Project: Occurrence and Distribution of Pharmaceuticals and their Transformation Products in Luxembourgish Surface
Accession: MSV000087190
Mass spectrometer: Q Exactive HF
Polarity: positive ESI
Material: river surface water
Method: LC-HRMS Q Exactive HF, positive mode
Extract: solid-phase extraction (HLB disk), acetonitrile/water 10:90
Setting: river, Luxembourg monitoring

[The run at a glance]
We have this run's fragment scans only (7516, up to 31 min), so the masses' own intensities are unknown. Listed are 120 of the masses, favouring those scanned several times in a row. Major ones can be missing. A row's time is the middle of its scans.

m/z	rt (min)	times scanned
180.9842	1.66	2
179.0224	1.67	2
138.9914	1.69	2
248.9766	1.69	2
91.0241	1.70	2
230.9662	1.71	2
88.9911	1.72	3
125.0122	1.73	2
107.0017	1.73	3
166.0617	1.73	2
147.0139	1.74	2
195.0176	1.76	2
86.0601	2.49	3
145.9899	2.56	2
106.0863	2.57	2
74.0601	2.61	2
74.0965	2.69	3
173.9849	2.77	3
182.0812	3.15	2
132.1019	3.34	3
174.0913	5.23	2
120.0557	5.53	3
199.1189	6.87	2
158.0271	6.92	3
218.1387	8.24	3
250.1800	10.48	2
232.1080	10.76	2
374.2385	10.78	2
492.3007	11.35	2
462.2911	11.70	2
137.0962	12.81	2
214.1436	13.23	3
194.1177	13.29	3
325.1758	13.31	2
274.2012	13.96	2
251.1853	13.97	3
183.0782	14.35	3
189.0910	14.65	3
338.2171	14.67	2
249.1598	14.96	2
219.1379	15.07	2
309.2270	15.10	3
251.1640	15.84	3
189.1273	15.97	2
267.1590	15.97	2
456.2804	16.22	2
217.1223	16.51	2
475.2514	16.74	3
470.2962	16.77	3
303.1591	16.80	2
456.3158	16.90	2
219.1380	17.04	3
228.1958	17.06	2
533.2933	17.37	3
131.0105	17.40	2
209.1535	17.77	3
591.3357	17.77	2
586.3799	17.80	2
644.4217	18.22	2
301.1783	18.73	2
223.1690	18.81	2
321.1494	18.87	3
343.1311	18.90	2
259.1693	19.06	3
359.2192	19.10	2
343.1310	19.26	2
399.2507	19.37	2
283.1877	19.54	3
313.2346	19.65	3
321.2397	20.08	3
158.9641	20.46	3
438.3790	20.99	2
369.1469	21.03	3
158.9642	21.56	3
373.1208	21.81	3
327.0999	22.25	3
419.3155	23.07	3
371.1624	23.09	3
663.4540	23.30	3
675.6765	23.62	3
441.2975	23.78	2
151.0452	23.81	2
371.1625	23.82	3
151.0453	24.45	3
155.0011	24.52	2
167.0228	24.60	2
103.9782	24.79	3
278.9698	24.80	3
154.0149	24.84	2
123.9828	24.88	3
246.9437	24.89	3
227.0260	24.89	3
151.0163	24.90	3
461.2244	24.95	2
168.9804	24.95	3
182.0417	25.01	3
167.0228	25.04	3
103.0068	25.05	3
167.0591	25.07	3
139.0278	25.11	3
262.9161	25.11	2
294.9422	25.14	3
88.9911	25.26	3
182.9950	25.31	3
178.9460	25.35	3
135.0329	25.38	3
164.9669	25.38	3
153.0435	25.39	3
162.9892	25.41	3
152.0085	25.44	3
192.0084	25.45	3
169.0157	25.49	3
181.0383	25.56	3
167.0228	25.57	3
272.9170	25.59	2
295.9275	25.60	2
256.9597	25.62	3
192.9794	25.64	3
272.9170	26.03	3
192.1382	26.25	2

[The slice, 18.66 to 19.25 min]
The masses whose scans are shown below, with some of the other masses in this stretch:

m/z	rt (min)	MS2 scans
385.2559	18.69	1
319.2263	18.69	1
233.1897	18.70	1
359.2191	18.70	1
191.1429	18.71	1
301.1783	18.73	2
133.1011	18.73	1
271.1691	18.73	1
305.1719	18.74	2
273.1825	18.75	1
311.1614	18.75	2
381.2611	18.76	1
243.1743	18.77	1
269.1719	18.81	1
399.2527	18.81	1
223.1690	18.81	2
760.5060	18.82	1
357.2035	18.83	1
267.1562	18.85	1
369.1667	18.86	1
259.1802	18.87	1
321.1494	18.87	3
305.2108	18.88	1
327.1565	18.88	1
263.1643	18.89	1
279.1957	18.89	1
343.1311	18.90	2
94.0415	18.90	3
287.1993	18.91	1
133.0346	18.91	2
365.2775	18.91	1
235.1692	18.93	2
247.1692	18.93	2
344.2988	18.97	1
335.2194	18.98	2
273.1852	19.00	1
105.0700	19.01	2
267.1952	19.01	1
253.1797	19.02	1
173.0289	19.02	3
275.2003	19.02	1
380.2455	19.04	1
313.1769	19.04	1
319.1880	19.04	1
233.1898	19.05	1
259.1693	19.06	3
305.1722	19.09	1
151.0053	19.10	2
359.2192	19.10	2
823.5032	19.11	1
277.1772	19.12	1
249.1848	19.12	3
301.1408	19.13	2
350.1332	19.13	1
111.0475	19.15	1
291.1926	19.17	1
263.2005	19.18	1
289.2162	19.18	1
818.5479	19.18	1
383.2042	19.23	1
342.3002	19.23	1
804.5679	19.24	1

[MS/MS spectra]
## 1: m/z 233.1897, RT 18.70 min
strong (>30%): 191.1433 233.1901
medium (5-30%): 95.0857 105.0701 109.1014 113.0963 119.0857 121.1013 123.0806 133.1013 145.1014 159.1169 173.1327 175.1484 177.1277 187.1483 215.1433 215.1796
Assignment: Ion formula C16H25O+; adduct and structure open. (p = 1.00).
Peaks: 233.1901: C16H25O+ (precursor); 215.1796: C16H23+; 191.1433: C13H19O+; 187.1483: C14H19+; 177.1277: C12H17O+; 175.1484: C13H19+; 173.1327: C13H17+; 159.1169: C12H15+; 145.1014: C11H13+; 133.1013: C10H13+; 123.0806: C8H11O+; 121.1013: C9H13+; 119.0857: C9H11+; 113.0963: C7H13O+; 109.1014: C8H13+; 105.0701: C8H9+; 95.0857: C7H11+

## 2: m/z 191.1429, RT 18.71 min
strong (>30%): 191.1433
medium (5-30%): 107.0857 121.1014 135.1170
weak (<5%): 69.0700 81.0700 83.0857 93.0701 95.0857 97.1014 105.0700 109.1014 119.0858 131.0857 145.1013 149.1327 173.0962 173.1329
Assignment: Ion formula C13H19O+; adduct and structure open. (p = 1.00).
Peaks: 191.1433: C13H19O+ (precursor); 173.1329: C13H17+; 149.1327: C11H17+; 145.1013: C11H13+; 135.1170: C10H15+; 131.0857: C10H11+; 121.1014: C9H13+; 119.0858: C9H11+; 109.1014: C8H13+; 107.0857: C8H11+; 105.0700: C8H9+; 97.1014: C7H13+; 95.0857: C7H11+; 93.0701: C7H9+; 83.0857: C6H11+; 81.0700: C6H9+; 69.0700: C5H9+

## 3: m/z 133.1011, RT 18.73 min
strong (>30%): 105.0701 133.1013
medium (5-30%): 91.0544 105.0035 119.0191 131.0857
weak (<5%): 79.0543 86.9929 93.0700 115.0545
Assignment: Ion formula C10H13+; adduct and structure open. (p = 1.00).
Peaks: 133.1013: C10H13+ (precursor); 105.0701: C8H9+; 93.0700: C7H9+; 91.0544: C7H7+; 79.0543: C6H7+

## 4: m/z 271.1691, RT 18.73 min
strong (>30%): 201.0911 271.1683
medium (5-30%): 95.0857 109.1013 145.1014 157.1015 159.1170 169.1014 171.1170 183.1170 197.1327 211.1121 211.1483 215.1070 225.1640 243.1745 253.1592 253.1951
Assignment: Ion formula C18H23O2+; adduct and structure open. (p = 0.99).
Peaks: 271.1683: C18H23O2+ (precursor); 253.1592: C18H21O+; 243.1745: C17H23O+; 225.1640: C17H21+; 215.1070: C14H15O2+; 211.1483: C16H19+; 211.1121: C15H15O+; 201.0911: C13H13O2+; 197.1327: C15H17+; 183.1170: C14H15+; 171.1170: C13H15+; 169.1014: C13H13+; 159.1170: C12H15+; 157.1015: C12H13+; 145.1014: C11H13+; 109.1013: C8H13+; 95.0857: C7H11+

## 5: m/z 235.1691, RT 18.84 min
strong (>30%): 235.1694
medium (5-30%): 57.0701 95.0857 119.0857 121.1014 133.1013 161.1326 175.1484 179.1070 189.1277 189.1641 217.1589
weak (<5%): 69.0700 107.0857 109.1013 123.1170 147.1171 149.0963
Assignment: Ion formula C15H23O2+; adduct and structure open. (p = 1.00).
Peaks: 235.1694: C15H23O2+ (precursor); 217.1589: C15H21O+; 189.1641: C14H21+; 189.1277: C13H17O+; 179.1070: C11H15O2+; 175.1484: C13H19+; 161.1326: C12H17+; 149.0963: C10H13O+; 147.1171: C11H15+; 133.1013: C10H13+; 123.1170: C9H15+; 121.1014: C9H13+; 119.0857: C9H11+; 109.1013: C8H13+; 107.0857: C8H11+; 95.0857: C7H11+; 69.0700: C5H9+; 57.0701: C4H9+

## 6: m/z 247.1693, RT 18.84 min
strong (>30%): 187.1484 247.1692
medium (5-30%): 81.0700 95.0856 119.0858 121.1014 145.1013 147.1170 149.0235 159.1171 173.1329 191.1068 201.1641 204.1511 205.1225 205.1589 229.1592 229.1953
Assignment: Ion formula C16H23O2+; adduct and structure open. (p = 0.99).
Peaks: 247.1692: C16H23O2+ (precursor); 229.1592: C16H21O+; 205.1589: C14H21O+; 205.1225: C13H17O2+; 204.1511: C14H20O+•; 201.1641: C15H21+; 191.1068: C12H15O2+; 187.1484: C14H19+; 173.1329: C13H17+; 159.1171: C12H15+; 147.1170: C11H15+; 145.1013: C11H13+; 121.1014: C9H13+; 119.0858: C9H11+; 95.0856: C7H11+; 81.0700: C6H9+

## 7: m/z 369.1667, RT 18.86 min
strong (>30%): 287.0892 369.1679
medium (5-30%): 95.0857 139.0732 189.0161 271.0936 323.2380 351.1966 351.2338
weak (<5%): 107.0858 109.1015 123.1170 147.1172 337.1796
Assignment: Ion formula probably C20H26NaO5+. (p = 0.59).
Peaks: 369.1679: C20H26NaO5+ (precursor); 287.0892: C14H16NaO5+; 271.0936: C14H16NaO4+; 189.0161: C8H6NaO4+; 147.1172: C11H15+; 139.0732: C6H12NaO2+; 123.1170: C9H15+; 109.1015: C8H13+; 107.0858: C8H11+; 95.0857: C7H11+

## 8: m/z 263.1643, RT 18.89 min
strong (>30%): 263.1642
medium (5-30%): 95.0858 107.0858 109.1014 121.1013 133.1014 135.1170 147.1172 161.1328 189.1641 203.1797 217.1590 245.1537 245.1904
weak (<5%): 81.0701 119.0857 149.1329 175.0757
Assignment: Ion formula C16H23O3+; adduct and structure open. (p = 1.00).
Peaks: 263.1642: C16H23O3+ (precursor); 245.1537: C16H21O2+; 217.1590: C15H21O+; 189.1641: C14H21+; 175.0757: C11H11O2+; 161.1328: C12H17+; 149.1329: C11H17+; 147.1172: C11H15+; 135.1170: C10H15+; 133.1014: C10H13+; 121.1013: C9H13+; 119.0857: C9H11+; 109.1014: C8H13+; 107.0858: C8H11+; 95.0858: C7H11+; 81.0701: C6H9+

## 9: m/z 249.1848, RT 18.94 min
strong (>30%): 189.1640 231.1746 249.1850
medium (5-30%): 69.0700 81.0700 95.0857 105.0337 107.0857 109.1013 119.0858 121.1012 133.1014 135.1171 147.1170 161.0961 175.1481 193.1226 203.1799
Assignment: Ion formula C16H25O2+; adduct and structure open. (p = 1.00).
Peaks: 249.1850: C16H25O2+ (precursor); 231.1746: C16H23O+; 203.1799: C15H23+; 193.1226: C12H17O2+; 189.1640: C14H21+; 175.1481: C13H19+; 161.0961: C11H13O+; 147.1170: C11H15+; 135.1171: C10H15+; 133.1014: C10H13+; 121.1012: C9H13+; 119.0858: C9H11+; 109.1013: C8H13+; 107.0857: C8H11+; 105.0337: C7H5O+; 95.0857: C7H11+; 81.0700: C6H9+; 69.0700: C5H9+

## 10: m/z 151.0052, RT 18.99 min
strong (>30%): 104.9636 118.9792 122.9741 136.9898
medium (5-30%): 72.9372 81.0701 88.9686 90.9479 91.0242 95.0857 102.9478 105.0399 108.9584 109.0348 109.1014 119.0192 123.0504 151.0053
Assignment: Reads as iron adduct ion (FeC3H11O3+). (p = 0.97)

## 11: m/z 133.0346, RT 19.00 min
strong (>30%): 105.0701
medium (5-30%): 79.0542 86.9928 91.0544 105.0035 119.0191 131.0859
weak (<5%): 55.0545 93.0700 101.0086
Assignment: Reads as magnesium adduct ion (MgC3H9O4+). A better scan would help confirm this. (p = 0.81)

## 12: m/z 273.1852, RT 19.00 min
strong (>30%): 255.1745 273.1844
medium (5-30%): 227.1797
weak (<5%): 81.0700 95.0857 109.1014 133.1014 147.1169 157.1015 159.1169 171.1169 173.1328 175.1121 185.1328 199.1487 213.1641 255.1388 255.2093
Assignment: Ion formula C18H25O2+; adduct and structure open. (p = 1.00).
Peaks: 273.1844: C18H25O2+ (precursor); 255.1745: C18H23O+; 227.1797: C17H23+; 213.1641: C16H21+; 199.1487: C15H19+; 185.1328: C14H17+; 175.1121: C12H15O+; 173.1328: C13H17+; 171.1169: C13H15+; 159.1169: C12H15+; 157.1015: C12H13+; 147.1169: C11H15+; 133.1014: C10H13+; 109.1014: C8H13+; 95.0857: C7H11+; 81.0700: C6H9+

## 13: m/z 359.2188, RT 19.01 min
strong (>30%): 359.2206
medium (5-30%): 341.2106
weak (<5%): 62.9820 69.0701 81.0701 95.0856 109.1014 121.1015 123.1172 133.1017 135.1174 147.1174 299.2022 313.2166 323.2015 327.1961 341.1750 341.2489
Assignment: C20H32NaO4+; most likely C20H32O4 as [M+Na]+. No structure assigned. (p = 0.97).
Peaks: 359.2206: C20H32NaO4+ (precursor); 341.2106: C20H30NaO3+; 299.2022: C20H27O2+; 147.1174: C11H15+; 135.1174: C10H15+; 133.1017: C10H13+; 123.1172: C9H15+; 121.1015: C9H13+; 109.1014: C8H13+; 95.0856: C7H11+; 81.0701: C6H9+; 69.0701: C5H9+

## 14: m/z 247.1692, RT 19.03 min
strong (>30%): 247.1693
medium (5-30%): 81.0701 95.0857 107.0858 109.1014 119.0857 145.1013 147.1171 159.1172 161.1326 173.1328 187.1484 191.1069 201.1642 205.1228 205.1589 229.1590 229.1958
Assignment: Ion formula C16H23O2+; adduct and structure open. (p = 0.99).
Peaks: 247.1693: C16H23O2+ (precursor); 229.1590: C16H21O+; 205.1589: C14H21O+; 205.1228: C13H17O2+; 201.1642: C15H21+; 191.1069: C12H15O2+; 187.1484: C14H19+; 173.1328: C13H17+; 161.1326: C12H17+; 159.1172: C12H15+; 147.1171: C11H15+; 145.1013: C11H13+; 119.0857: C9H11+; 109.1014: C8H13+; 107.0858: C8H11+; 95.0857: C7H11+; 81.0701: C6H9+

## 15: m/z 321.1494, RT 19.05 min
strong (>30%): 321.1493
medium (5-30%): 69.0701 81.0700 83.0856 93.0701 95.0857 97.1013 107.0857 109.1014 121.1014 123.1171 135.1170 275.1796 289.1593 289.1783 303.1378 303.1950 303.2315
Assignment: Ion formula probably C21H21O3+. (p = 0.73).
Peaks: 321.1493: C21H21O3+ (precursor); 303.1378: C21H19O2+; 135.1170: C10H15+; 123.1171: C9H15+; 121.1014: C9H13+; 109.1014: C8H13+; 107.0857: C8H11+; 97.1013: C7H13+; 95.0857: C7H11+; 93.0701: C7H9+; 83.0856: C6H11+; 81.0700: C6H9+; 69.0701: C5H9+

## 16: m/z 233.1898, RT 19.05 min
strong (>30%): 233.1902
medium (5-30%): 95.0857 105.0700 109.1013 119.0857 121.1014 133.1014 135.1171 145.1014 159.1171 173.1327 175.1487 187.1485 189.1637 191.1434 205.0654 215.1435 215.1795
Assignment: Ion formula C16H25O+; adduct and structure open. (p = 1.00).
Peaks: 233.1902: C16H25O+ (precursor); 215.1795: C16H23+; 191.1434: C13H19O+; 189.1637: C14H21+; 187.1485: C14H19+; 175.1487: C13H19+; 173.1327: C13H17+; 159.1171: C12H15+; 145.1014: C11H13+; 135.1171: C10H15+; 133.1014: C10H13+; 121.1014: C9H13+; 119.0857: C9H11+; 109.1013: C8H13+; 105.0700: C8H9+; 95.0857: C7H11+

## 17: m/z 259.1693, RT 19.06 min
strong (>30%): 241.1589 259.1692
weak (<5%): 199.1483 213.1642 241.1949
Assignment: Ion formula C17H23O2+; adduct and structure open. (p = 0.99).
Peaks: 259.1692: C17H23O2+ (precursor); 241.1589: C17H21O+; 213.1642: C16H21+; 199.1483: C15H19+

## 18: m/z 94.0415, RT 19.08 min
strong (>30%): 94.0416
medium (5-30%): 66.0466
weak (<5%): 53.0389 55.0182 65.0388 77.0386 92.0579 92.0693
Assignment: Neutral losses: CO to 66.0466. Low-mass fragments fit 65.0388 C5H5+, 53.0389 C4H5+.

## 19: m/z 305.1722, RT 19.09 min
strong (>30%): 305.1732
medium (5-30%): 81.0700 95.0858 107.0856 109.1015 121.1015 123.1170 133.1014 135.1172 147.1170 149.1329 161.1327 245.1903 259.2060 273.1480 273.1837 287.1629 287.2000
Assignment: Ion formula probably C16H26NaO4+. (p = 0.59).
Peaks: 305.1732: C16H26NaO4+ (precursor); 287.1629: C16H24NaO3+; 161.1327: C12H17+; 149.1329: C11H17+; 147.1170: C11H15+; 135.1172: C10H15+; 133.1014: C10H13+; 123.1170: C9H15+; 121.1015: C9H13+; 109.1015: C8H13+; 107.0856: C8H11+; 95.0858: C7H11+; 81.0700: C6H9+

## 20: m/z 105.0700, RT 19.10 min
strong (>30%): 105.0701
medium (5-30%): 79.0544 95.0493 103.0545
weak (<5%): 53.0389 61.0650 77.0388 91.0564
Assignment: Ion formula C8H9+; adduct and structure open.

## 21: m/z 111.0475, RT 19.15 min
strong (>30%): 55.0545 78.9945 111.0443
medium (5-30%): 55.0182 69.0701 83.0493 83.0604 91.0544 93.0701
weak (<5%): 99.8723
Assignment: No annotation.

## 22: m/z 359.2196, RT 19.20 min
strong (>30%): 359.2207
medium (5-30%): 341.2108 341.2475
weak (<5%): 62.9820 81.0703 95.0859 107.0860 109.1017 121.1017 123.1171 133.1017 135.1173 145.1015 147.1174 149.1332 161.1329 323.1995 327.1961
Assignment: C20H32NaO4+; most likely C20H32O4 as [M+Na]+. No structure assigned. (p = 0.87).
Peaks: 359.2207: C20H32NaO4+ (precursor); 161.1329: C12H17+; 149.1332: C11H17+; 147.1174: C11H15+; 145.1015: C11H13+; 135.1173: C10H15+; 133.1017: C10H13+; 123.1171: C9H15+; 121.1017: C9H13+; 109.1017: C8H13+; 107.0860: C8H11+; 95.0859: C7H11+; 81.0703: C6H9+

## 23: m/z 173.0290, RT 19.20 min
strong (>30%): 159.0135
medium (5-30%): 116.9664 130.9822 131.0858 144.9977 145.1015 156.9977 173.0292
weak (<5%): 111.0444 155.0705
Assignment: Neutral losses: C2H4 to 144.9977.

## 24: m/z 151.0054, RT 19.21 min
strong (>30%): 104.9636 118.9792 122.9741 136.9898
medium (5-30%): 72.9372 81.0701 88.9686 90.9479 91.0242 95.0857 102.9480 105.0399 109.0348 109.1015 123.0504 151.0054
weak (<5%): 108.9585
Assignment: Reads as iron adduct ion (FeC3H11O3+). (p = 0.97)

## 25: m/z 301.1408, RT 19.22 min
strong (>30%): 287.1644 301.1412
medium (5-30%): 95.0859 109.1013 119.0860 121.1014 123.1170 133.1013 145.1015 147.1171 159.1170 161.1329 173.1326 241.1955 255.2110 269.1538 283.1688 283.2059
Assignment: C16H22NaO4+; most likely C16H22O4 as [M+Na]+. No structure assigned. A better scan would help confirm this. (p = 0.71).
Peaks: 301.1412: C16H22NaO4+ (precursor); 173.1326: C13H17+; 161.1329: C12H17+; 159.1170: C12H15+; 147.1171: C11H15+; 145.1015: C11H13+; 133.1013: C10H13+; 123.1170: C9H15+; 121.1014: C9H13+; 119.0860: C9H11+; 109.1013: C8H13+; 95.0859: C7H11+
Structure candidates for C16H22O4 [M+Na]+, most likely first: 0.28 Dibutyl phthalate, CCCCOC(=O)c1ccccc1C(=O)OCCCC; 0.06 Di-tert-butyl phthalate, CC(C)(C)OC(=O)c1ccccc1C(=O)OC(C)(C)C; 0.06 Diisobutyl phthalate, CC(C)COC(=O)c1ccccc1C(=O)OCC(C)C; 0.60 other

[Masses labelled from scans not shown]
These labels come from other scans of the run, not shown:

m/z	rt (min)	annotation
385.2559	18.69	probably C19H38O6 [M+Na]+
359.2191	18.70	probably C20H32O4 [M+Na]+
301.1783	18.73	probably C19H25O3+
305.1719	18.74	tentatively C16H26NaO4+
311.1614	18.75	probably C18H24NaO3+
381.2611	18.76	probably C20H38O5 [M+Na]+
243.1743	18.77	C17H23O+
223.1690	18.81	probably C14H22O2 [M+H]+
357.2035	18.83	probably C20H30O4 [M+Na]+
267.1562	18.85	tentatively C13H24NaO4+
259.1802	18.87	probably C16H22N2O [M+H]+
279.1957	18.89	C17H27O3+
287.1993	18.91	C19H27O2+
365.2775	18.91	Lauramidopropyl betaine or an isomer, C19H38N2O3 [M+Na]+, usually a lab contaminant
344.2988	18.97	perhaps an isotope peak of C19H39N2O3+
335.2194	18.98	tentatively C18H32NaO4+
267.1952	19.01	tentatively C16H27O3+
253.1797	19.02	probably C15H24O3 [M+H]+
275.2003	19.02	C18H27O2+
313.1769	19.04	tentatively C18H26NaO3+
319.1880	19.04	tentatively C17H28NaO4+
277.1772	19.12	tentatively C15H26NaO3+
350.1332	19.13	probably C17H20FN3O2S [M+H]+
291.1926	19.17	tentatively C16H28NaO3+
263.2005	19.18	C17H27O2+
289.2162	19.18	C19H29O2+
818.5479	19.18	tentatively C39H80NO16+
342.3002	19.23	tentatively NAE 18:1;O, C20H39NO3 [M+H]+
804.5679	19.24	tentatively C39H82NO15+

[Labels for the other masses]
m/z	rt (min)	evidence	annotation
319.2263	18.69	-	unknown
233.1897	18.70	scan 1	C16H25O+
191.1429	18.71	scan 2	C13H19O+
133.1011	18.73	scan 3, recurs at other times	C10H13+ (perhaps background, or a peak's tail)
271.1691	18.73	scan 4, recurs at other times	C18H23O2+ (perhaps background, or a peak's tail)
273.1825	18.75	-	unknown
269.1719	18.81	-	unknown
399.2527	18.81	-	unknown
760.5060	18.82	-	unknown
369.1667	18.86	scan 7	tentatively C20H26NaO5+
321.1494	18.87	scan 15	tentatively C21H21O3+
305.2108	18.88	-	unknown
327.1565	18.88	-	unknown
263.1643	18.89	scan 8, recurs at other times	C16H23O3+ (perhaps background, or a peak's tail)
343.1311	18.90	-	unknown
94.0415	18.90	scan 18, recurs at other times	unknown (perhaps background, or a peak's tail)
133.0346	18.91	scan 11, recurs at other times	probably a magnesium adduct ion (perhaps background, or a peak's tail)
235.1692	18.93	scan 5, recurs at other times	C15H23O2+ (perhaps background, or a peak's tail)
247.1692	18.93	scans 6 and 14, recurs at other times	C16H23O2+ (perhaps background, or a peak's tail)
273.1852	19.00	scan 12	C18H25O2+
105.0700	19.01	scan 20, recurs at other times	probably C8H9+ (perhaps background, or a peak's tail)
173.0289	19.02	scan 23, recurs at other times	unknown (perhaps background, or a peak's tail)
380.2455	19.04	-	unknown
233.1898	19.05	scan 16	C16H25O+
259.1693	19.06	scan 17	C17H23O2+
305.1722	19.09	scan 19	tentatively C16H26NaO4+
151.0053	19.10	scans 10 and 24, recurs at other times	probably an iron adduct ion (perhaps background, or a peak's tail)
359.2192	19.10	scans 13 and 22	probably C20H32O4 [M+Na]+
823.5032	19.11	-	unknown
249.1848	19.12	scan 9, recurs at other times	C16H25O2+ (perhaps background, or a peak's tail)
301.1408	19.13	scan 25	probably C16H22O4 [M+Na]+
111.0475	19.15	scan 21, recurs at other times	unknown (perhaps background, or a peak's tail)
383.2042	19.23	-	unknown